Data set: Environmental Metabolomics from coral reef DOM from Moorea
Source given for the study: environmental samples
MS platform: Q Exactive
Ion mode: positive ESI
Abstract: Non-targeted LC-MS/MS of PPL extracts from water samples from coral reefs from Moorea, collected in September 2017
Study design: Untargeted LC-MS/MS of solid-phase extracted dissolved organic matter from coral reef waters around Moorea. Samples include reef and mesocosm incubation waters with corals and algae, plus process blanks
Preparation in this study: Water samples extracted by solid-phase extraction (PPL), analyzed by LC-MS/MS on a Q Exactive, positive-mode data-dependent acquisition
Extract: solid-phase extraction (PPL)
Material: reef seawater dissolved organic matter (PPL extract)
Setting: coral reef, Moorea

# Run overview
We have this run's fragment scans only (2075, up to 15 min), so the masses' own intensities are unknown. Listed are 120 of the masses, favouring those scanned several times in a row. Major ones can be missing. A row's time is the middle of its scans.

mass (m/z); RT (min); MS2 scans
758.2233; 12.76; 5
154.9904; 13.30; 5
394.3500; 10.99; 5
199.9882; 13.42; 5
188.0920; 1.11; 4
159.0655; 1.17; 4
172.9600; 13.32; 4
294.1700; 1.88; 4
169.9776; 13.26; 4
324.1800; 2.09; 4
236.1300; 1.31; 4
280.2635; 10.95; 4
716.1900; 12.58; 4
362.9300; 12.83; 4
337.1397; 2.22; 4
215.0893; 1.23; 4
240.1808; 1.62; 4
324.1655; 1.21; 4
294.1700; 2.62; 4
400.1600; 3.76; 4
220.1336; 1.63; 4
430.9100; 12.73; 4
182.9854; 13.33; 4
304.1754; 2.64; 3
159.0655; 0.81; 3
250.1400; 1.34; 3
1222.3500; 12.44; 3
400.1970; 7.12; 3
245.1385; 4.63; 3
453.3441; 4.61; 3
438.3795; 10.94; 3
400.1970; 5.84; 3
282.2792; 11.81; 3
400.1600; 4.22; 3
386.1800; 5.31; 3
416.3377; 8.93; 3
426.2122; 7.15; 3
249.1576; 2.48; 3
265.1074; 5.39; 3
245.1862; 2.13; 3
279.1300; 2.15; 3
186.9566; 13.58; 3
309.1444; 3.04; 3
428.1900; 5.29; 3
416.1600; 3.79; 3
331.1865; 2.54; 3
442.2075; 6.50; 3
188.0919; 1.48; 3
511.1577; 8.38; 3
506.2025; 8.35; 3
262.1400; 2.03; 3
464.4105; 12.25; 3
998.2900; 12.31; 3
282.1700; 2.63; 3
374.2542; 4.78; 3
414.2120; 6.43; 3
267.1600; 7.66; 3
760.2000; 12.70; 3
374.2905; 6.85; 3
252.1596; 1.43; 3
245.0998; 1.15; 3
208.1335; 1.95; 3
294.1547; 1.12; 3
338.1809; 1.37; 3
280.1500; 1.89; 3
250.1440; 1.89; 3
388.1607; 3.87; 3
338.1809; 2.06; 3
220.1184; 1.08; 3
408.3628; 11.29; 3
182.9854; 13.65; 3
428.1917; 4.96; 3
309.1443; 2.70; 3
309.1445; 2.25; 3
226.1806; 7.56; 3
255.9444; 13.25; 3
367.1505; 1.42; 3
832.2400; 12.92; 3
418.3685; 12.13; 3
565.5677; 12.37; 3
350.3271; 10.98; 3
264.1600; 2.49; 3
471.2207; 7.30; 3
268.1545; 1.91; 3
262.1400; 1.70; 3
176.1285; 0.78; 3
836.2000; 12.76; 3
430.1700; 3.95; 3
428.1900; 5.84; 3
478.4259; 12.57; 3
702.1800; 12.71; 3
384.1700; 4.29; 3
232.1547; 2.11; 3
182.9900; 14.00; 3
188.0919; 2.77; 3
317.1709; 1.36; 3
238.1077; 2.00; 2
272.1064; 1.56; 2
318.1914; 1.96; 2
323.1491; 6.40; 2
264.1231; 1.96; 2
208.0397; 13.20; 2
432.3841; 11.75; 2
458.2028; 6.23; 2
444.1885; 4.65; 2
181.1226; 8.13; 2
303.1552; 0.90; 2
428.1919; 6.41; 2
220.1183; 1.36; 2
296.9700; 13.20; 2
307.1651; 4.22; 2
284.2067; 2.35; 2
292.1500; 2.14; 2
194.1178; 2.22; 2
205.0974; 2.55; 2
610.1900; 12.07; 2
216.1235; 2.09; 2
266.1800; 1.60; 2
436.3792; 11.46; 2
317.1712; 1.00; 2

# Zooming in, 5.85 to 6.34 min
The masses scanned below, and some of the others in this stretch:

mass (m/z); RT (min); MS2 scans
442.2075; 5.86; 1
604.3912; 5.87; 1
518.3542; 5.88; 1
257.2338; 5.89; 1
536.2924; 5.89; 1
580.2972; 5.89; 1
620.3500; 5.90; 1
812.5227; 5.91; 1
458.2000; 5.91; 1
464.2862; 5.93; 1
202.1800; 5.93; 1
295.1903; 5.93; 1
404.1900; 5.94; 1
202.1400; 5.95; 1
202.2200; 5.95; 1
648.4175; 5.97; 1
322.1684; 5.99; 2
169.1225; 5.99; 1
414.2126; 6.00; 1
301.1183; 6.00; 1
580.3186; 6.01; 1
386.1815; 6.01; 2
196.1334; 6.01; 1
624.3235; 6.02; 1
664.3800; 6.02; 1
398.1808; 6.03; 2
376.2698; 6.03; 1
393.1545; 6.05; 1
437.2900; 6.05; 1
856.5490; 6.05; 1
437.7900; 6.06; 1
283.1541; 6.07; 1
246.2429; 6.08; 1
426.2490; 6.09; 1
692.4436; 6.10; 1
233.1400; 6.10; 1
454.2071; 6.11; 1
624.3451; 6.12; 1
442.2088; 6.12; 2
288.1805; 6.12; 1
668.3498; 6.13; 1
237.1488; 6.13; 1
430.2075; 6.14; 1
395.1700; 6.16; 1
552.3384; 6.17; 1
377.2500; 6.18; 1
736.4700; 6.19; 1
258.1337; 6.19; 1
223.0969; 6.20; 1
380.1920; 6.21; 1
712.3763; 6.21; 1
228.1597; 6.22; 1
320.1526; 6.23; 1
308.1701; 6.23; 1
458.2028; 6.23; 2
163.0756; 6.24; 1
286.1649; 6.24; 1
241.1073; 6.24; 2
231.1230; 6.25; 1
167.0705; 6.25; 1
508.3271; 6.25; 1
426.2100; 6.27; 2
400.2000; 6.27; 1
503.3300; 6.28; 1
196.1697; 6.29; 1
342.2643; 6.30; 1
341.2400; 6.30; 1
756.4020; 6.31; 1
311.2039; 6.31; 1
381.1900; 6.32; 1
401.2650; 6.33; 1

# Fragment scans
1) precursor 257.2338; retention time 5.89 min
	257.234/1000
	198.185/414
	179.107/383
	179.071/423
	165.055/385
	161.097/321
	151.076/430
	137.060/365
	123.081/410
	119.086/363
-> Composition C13H29N4O+; not identified further. This scan alone may not settle the call.

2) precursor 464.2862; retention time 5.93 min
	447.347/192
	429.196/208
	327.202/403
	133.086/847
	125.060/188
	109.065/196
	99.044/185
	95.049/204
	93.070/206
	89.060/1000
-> Small ions: 133.086 C6H13O3+, 109.065 C7H9O+, 95.049 C6H7O+, 93.070 C7H9+, 89.060 C4H9O2+. Commonly read as 133.086 (polyethylene glycol unit), 89.060 (polyethylene glycol unit), though other structures fit. Formula candidates: C22H42NO9+ 0.37. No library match.

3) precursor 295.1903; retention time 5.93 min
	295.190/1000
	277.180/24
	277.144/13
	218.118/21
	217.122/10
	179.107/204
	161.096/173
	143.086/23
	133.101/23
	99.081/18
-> Mass differences fit H2O to 277.180. C17H27O4+; most likely C17H26O4 as [M+H]+. No structure assigned.

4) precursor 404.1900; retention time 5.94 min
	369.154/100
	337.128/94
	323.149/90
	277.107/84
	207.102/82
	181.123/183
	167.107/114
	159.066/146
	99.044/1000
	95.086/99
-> Small ions: 167.107 C10H15O2+, 159.066 C7H11O4+, 99.044 C5H7O2+, 95.086 C7H11+. No confident formula. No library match.

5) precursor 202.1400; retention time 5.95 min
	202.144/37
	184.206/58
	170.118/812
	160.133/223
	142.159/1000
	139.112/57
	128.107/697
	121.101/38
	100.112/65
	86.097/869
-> No confident formula. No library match.

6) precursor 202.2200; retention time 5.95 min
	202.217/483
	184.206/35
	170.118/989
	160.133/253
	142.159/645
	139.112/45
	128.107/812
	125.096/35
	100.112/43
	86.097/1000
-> No confident formula. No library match.

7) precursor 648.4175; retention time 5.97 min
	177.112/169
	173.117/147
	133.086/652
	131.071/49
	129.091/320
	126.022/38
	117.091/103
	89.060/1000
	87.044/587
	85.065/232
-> Tentatively C=CCOCCOCCOCCOCCOCCOCCOCCOCCOCCOCCOCCOCCOCCO (C29H58O14, [M+NH4]+). Class: Organooxygen compounds.
Ranked candidates for C29H58O14 [M+NH4]+:
C=CCOCCOCCOCCOCCOCCOCCOCCOCCOCCOCCOCCOCCOCCO 0.50
C=C(C)OCCOCCOCCOCCOCCOCCOCCOCCOCCOCCOCCOCCOCCO (in silico) 0.03
none of these 0.47

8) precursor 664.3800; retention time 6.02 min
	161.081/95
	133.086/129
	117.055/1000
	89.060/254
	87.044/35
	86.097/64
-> Small ions: 161.081 C7H13O4+, 133.086 C6H13O3+, 117.055 C5H9O3+, 89.060 C4H9O2+, 86.097 C5H12N+. Commonly read as 89.060 (polyethylene glycol unit), though other structures fit. Formula candidates: C34H54N3O10+ 0.09. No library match.

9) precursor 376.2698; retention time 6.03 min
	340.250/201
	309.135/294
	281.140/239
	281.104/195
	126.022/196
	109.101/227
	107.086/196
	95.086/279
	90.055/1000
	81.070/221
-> Assigned ions: 95.086 C7H11+, 90.055 C3H8NO2+. Ion formula probably C19H38NO6+.

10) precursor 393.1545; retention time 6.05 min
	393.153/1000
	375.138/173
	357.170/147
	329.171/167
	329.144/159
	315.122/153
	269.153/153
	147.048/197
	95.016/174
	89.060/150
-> Ion formula probably C20H25O8+.

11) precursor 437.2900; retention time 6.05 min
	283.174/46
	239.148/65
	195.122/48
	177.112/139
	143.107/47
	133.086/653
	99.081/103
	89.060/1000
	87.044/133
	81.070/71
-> Ion formula probably C25H41O6+. This scan alone may not settle the call.

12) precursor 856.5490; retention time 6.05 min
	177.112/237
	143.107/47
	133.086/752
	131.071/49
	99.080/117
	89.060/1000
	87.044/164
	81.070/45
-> Peaks explained: 177.112 C8H17O4+, 133.086 C6H13O3+, 131.071 C6H11O3+, 99.080 C6H11O+, 89.060 C4H9O2+, 87.044 C4H7O2+. Ion formula probably C38H82NO19+. Class: Organooxygen compounds.
Ranked candidates for C38H78O19 [M+NH4]+:
CCC(CO)(COCCOCCOCCOCCOCCOCCOCCOCCO)COCCOCCOCCOCCOCCOCCOCCOCCO (in silico) 0.08
OCCOCCOCCOCCOCCOCCOCCOCCOCCCCOCCOCCOCCOCCOCCOCCOCCOCCOCCO 0.04
none of these 0.88

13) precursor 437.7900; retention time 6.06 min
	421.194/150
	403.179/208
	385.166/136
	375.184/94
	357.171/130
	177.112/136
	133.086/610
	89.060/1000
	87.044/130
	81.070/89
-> Small ions: 133.086 C6H13O3+, 89.060 C4H9O2+, 87.044 C4H7O2+, 81.070 C6H9+. Commonly read as 133.086 (polyethylene glycol unit), 89.060 (polyethylene glycol unit), though other structures fit. No confident formula. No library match.

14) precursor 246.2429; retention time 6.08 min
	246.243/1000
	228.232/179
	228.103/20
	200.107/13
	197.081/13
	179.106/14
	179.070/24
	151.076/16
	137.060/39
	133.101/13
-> Mass differences fit H2O to 228.232. C14H32NO2+; most likely C14H31NO2 as [M+H]+. No structure assigned.

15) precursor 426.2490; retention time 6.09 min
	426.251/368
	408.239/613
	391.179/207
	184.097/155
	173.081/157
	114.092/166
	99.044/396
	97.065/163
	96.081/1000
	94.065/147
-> Mass differences fit H2O to 408.239. Composition C22H36NO7+; not identified further. This scan alone may not settle the call.

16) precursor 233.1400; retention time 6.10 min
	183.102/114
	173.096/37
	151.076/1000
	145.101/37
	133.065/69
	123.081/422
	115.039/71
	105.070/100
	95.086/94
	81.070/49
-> Small ions: 115.039 C5H7O3+, 95.086 C7H11+. No confident formula. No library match.

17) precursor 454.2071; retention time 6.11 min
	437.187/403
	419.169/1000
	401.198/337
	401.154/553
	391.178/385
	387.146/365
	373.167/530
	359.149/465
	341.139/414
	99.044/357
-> Assigned ions: 359.149 C20H23O6+, 341.139 C20H21O5+, 99.044 C5H7O2+. C22H32NO9+; most likely C22H28O9 as [M+NH4]+. No structure assigned.

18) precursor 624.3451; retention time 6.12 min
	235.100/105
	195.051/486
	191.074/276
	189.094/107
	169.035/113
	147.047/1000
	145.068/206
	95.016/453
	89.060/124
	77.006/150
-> Small ions: 89.060 C4H9O2+. No confident formula. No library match.

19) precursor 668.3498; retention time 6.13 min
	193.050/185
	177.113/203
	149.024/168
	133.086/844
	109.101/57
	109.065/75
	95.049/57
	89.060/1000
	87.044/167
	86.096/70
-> Formula candidates: C30H54NO15+ 0.89. Under C30H54NO15+: peaks explained: 177.113 C8H17O4+, 133.086 C6H13O3+, 89.060 C4H9O2+. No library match.

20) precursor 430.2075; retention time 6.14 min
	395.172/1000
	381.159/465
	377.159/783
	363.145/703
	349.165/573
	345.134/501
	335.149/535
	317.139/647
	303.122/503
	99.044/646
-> C20H32NO9+; most likely C20H28O9 as [M+NH4]+. No structure assigned.

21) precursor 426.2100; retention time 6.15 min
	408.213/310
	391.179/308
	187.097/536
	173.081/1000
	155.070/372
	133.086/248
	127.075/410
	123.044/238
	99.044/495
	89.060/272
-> Small ions: 173.081 C8H13O4+, 155.070 C8H11O3+, 127.075 C7H11O2+, 99.044 C5H7O2+, 89.060 C4H9O2+. Commonly read as 89.060 (polyethylene glycol unit), though other structures fit. Formula candidates: C19H33NNaO8+ 0.22. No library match.

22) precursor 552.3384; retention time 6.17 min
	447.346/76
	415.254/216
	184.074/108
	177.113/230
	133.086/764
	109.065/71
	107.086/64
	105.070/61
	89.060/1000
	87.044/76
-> Small ions: 133.086 C6H13O3+, 109.065 C7H9O+, 107.086 C8H11+, 89.060 C4H9O2+, 87.044 C4H7O2+. Commonly read as 133.086 (polyethylene glycol unit), 89.060 (polyethylene glycol unit), though other structures fit. Formula candidates: C26H50NO11+ 0.85. Top candidate: [M+NH4]+ of C26H46O11. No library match.

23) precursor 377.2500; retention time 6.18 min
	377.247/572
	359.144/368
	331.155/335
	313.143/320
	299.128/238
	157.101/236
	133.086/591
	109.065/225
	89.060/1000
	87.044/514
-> Small ions: 157.101 C12H13+, 133.086 C6H13O3+, 109.065 C7H9O+, 89.060 C4H9O2+, 87.044 C4H7O2+. Commonly read as 133.086 (polyethylene glycol unit), 89.060 (polyethylene glycol unit), though other structures fit. No confident formula. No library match.

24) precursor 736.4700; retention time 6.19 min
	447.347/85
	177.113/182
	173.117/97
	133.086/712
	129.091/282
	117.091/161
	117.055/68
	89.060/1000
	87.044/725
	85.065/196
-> Assigned product ions: 177.113 C8H17O4+, 133.086 C6H13O3+, 129.091 C7H13O2+, 89.060 C4H9O2+, 87.044 C4H7O2+, 85.065 C5H9O+. Ion formula probably C33H70NO16+.
Ranked candidates for C33H66O16 [M+NH4]+:
C=CCOCCOCCOCCOCCOCCOCCOCCOCCOCCOCCOCCOCCOCCOCCOCCO 0.27
C=C(C)OCCOCCOCCOCCOCCOCCOCCOCCOCCOCCOCCOCCOCCOCCOCCO (in silico) 0.03
none of these 0.70

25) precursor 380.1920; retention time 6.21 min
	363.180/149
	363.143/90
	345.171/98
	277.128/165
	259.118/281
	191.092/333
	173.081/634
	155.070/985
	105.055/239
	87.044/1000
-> Tentatively CC(O)CC(=O)OC(C)CC(=O)OC(C)CC(=O)OC(C)CC(=O)O (C16H26O9, [M+NH4]+). Class: Carboxylic acids and derivatives.
Ranked candidates for C16H26O9 [M+NH4]+:
CC(O)CC(=O)OC(C)CC(=O)OC(C)CC(=O)OC(C)CC(=O)O 0.70
none of these 0.30

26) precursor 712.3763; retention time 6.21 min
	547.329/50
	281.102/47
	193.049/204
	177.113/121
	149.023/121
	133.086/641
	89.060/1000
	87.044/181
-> C32H58NO16+; most likely C32H54O16 as [M+NH4]+. No structure assigned. Class: Benzene and substituted derivatives. This scan alone may not settle the call.
Ranked candidates for C32H54O16 [M+NH4]+:
O=C(OCCOCCOCCOCCOCCOCCO)c1ccccc1C(=O)OCCOCCOCCOCCOCCOCCO (in silico) 0.08
O=C(OCCOCCOCCOCCOCCOCCO)c1ccc(C(=O)OCCOCCOCCOCCOCCOCCO)cc1 (in silico) 0.03
none of these 0.89

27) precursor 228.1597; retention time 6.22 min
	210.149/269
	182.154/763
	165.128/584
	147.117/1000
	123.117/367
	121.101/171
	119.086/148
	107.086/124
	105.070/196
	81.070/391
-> Mass differences fit H2O to 210.149, CH2O2 to 182.154. Peaks explained: 182.154 C11H20NO+, 165.128 C11H17O+, 147.117 C11H15+. A weak lead: FA 12:2;O2 amide, C12H21NO3, [M+H]+.

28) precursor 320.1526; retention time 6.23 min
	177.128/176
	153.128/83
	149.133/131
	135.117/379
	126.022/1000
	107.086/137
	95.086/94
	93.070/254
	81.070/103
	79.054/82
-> Composition C14H26NO5S+; not identified further.

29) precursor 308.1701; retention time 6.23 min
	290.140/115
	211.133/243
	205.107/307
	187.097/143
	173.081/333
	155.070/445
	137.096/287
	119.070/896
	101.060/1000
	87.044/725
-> C13H26NO7+; most likely C13H22O7 as [M+NH4]+. No structure assigned. Class: Carboxylic acids and derivatives.
Ranked candidates for C13H22O7 [M+NH4]+:
COC(=O)CC(C)OC(=O)CC(C)OC(=O)CC(C)O 0.51
none of these 0.49

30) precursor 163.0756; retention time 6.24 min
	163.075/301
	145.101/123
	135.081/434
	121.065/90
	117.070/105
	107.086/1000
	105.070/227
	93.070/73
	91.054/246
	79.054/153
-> Composition C10H11O2+; not identified further.

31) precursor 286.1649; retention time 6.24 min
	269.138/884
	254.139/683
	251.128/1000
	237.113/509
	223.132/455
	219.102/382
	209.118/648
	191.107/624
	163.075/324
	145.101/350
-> Fragment formulas: 269.138 C14H21O5+, 251.128 C14H19O4+. Ion formula probably C14H24NO5+.

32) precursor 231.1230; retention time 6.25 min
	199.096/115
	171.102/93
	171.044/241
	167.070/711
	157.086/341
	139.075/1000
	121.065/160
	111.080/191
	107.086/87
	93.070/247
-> C11H19O5+; most likely C11H18O5 as [M+H]+. No structure assigned.

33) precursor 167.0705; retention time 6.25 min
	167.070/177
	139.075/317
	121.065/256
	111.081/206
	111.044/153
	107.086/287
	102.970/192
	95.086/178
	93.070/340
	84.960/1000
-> Mass differences fit CO to 139.075, CH2O2 to 121.065, C2H2O3 to 93.070. Composition C9H11O3+; not identified further.

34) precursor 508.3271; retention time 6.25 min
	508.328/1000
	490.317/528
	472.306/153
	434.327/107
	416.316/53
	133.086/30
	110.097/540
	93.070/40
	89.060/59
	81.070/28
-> Composition C28H46NO7+; not identified further.

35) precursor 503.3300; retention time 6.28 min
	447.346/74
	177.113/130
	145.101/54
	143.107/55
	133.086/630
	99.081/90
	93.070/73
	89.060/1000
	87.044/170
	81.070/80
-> Small ions: 133.086 C6H13O3+, 99.081 C6H11O+, 89.060 C4H9O2+, 87.044 C4H7O2+, 81.070 C6H9+. Commonly read as 133.086 (polyethylene glycol unit), 89.060 (polyethylene glycol unit), though other structures fit. No confident formula. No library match.

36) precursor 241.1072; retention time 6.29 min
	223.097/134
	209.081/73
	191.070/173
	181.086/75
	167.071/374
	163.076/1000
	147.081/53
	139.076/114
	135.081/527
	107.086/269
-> C12H17O5+; most likely C12H16O5 as [M+H]+. No structure assigned.

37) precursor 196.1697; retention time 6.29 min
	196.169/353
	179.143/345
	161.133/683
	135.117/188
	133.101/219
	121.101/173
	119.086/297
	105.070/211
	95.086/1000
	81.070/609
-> Fragment formulas: 179.143 C12H19O+, 161.133 C12H17+, 133.101 C10H13+, 119.086 C9H11+, 95.086 C7H11+, 81.070 C6H9+. Composition C12H22NO+; not identified further.

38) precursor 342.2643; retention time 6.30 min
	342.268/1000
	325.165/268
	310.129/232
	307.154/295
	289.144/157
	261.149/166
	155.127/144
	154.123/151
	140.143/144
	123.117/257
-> Small ions: 154.123 C9H16NO+, 140.143 C9H18N+, 123.117 C9H15+. No confident formula. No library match.

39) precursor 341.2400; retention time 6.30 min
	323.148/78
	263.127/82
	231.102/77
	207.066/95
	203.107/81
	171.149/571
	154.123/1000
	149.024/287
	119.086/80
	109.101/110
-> Small ions: 171.149 C9H19N2O+, 119.086 C9H11+, 109.101 C8H13+. No confident formula. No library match.

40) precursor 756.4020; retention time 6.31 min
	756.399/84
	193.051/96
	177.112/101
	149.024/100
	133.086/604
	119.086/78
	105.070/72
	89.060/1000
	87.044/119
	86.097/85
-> Small ions: 133.086 C6H13O3+, 119.086 C9H11+, 89.060 C4H9O2+, 87.044 C4H7O2+, 86.097 C5H12N+. Commonly read as 133.086 (polyethylene glycol unit), 89.060 (polyethylene glycol unit), though other structures fit. No confident formula. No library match.

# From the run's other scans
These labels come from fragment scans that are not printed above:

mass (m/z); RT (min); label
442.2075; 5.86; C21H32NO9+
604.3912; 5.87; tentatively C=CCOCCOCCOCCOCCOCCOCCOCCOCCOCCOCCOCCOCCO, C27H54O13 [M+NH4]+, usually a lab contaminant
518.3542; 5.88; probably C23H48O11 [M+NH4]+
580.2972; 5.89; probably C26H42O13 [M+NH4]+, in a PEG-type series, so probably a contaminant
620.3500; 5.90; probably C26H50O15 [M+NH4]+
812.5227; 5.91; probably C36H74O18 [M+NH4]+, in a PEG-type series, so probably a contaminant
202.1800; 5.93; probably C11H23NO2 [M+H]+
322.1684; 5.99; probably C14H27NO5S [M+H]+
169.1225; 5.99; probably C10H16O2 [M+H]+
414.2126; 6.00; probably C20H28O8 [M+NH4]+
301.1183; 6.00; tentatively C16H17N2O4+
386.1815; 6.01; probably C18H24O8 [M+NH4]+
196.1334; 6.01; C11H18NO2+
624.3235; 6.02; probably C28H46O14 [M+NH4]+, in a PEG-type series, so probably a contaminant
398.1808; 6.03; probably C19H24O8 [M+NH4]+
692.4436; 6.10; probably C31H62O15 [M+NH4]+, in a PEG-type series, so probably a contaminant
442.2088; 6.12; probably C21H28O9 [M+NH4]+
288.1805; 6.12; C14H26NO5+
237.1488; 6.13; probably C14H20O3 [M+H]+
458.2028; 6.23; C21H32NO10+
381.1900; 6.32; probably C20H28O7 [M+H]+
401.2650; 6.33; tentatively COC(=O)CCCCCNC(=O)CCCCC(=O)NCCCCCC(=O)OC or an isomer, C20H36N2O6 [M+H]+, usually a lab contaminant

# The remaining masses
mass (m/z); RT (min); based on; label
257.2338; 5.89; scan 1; probably C13H29N4O+
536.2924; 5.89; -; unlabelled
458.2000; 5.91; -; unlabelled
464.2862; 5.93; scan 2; unlabelled
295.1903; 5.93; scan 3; probably C17H26O4 [M+H]+
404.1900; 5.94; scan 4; unlabelled
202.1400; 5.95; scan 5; unlabelled
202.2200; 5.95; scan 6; unlabelled
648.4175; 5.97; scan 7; tentatively C=CCOCCOCCOCCOCCOCCOCCOCCOCCOCCOCCOCCOCCOCCO, C29H58O14 [M+NH4]+, usually a lab contaminant
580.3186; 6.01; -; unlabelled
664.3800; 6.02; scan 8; unlabelled
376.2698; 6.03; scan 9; tentatively C19H38NO6+
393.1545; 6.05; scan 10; tentatively C20H25O8+
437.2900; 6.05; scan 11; tentatively C25H41O6+
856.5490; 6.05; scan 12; tentatively C38H82NO19+, in a PEG-type series, so probably a contaminant
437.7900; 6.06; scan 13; unlabelled
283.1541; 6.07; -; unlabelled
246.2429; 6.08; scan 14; probably C14H31NO2 [M+H]+
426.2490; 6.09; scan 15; probably C22H36NO7+
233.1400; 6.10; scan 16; unlabelled
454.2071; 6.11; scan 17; probably C22H28O9 [M+NH4]+
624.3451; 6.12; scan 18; unlabelled
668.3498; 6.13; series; likely an ethoxylated polymer, one of a series with steps of C2H4O
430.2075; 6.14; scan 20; probably C20H28O9 [M+NH4]+
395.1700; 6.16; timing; probably [M+H-H2O]+ of the molecule that gives 430.2075 (C20H28O9)
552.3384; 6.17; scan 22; unlabelled
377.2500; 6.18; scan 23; unlabelled
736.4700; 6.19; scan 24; tentatively C33H70NO16+, in a PEG-type series, so probably a contaminant
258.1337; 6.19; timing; probably [M+NH4]+ of the molecule that gives 241.1073 (C12H16O5)
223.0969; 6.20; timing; probably [M+H-H2O]+ of the molecule that gives 241.1073 (C12H16O5)
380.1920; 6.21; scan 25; tentatively CC(O)CC(=O)OC(C)CC(=O)OC(C)CC(=O)OC(C)CC(=O)O, C16H26O9 [M+NH4]+
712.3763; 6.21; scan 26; probably C32H54O16 [M+NH4]+, in a PEG-type series, so probably a contaminant
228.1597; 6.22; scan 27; tentatively FA 12:2;O2 amide, C12H21NO3 [M+H]+
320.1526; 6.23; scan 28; C14H26NO5S+
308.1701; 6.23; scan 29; probably C13H22O7 [M+NH4]+
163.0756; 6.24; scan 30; C10H11O2+
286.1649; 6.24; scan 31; tentatively C14H24NO5+
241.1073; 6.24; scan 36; probably C12H16O5 [M+H]+
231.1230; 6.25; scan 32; probably C11H18O5 [M+H]+
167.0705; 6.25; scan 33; C9H11O3+
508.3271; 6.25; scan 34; C28H46NO7+
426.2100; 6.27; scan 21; unlabelled
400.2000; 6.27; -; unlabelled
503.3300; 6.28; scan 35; unlabelled
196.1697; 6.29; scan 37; C12H22NO+
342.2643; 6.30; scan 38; unlabelled
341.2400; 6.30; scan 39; unlabelled
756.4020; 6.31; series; likely an ethoxylated polymer, one of a series with steps of C2H4O
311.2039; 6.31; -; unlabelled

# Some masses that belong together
- At 6.14 min, 2 masses probably come from one molecule, C20H28O9: 430.2075 [M+NH4]+ and 395.1700 [M+H-H2O]+.
- At 6.24 min, 3 masses probably come from one molecule, C12H16O5: 241.1073 [M+H]+, 258.1337 [M+NH4]+ and 223.0969 [M+H-H2O]+.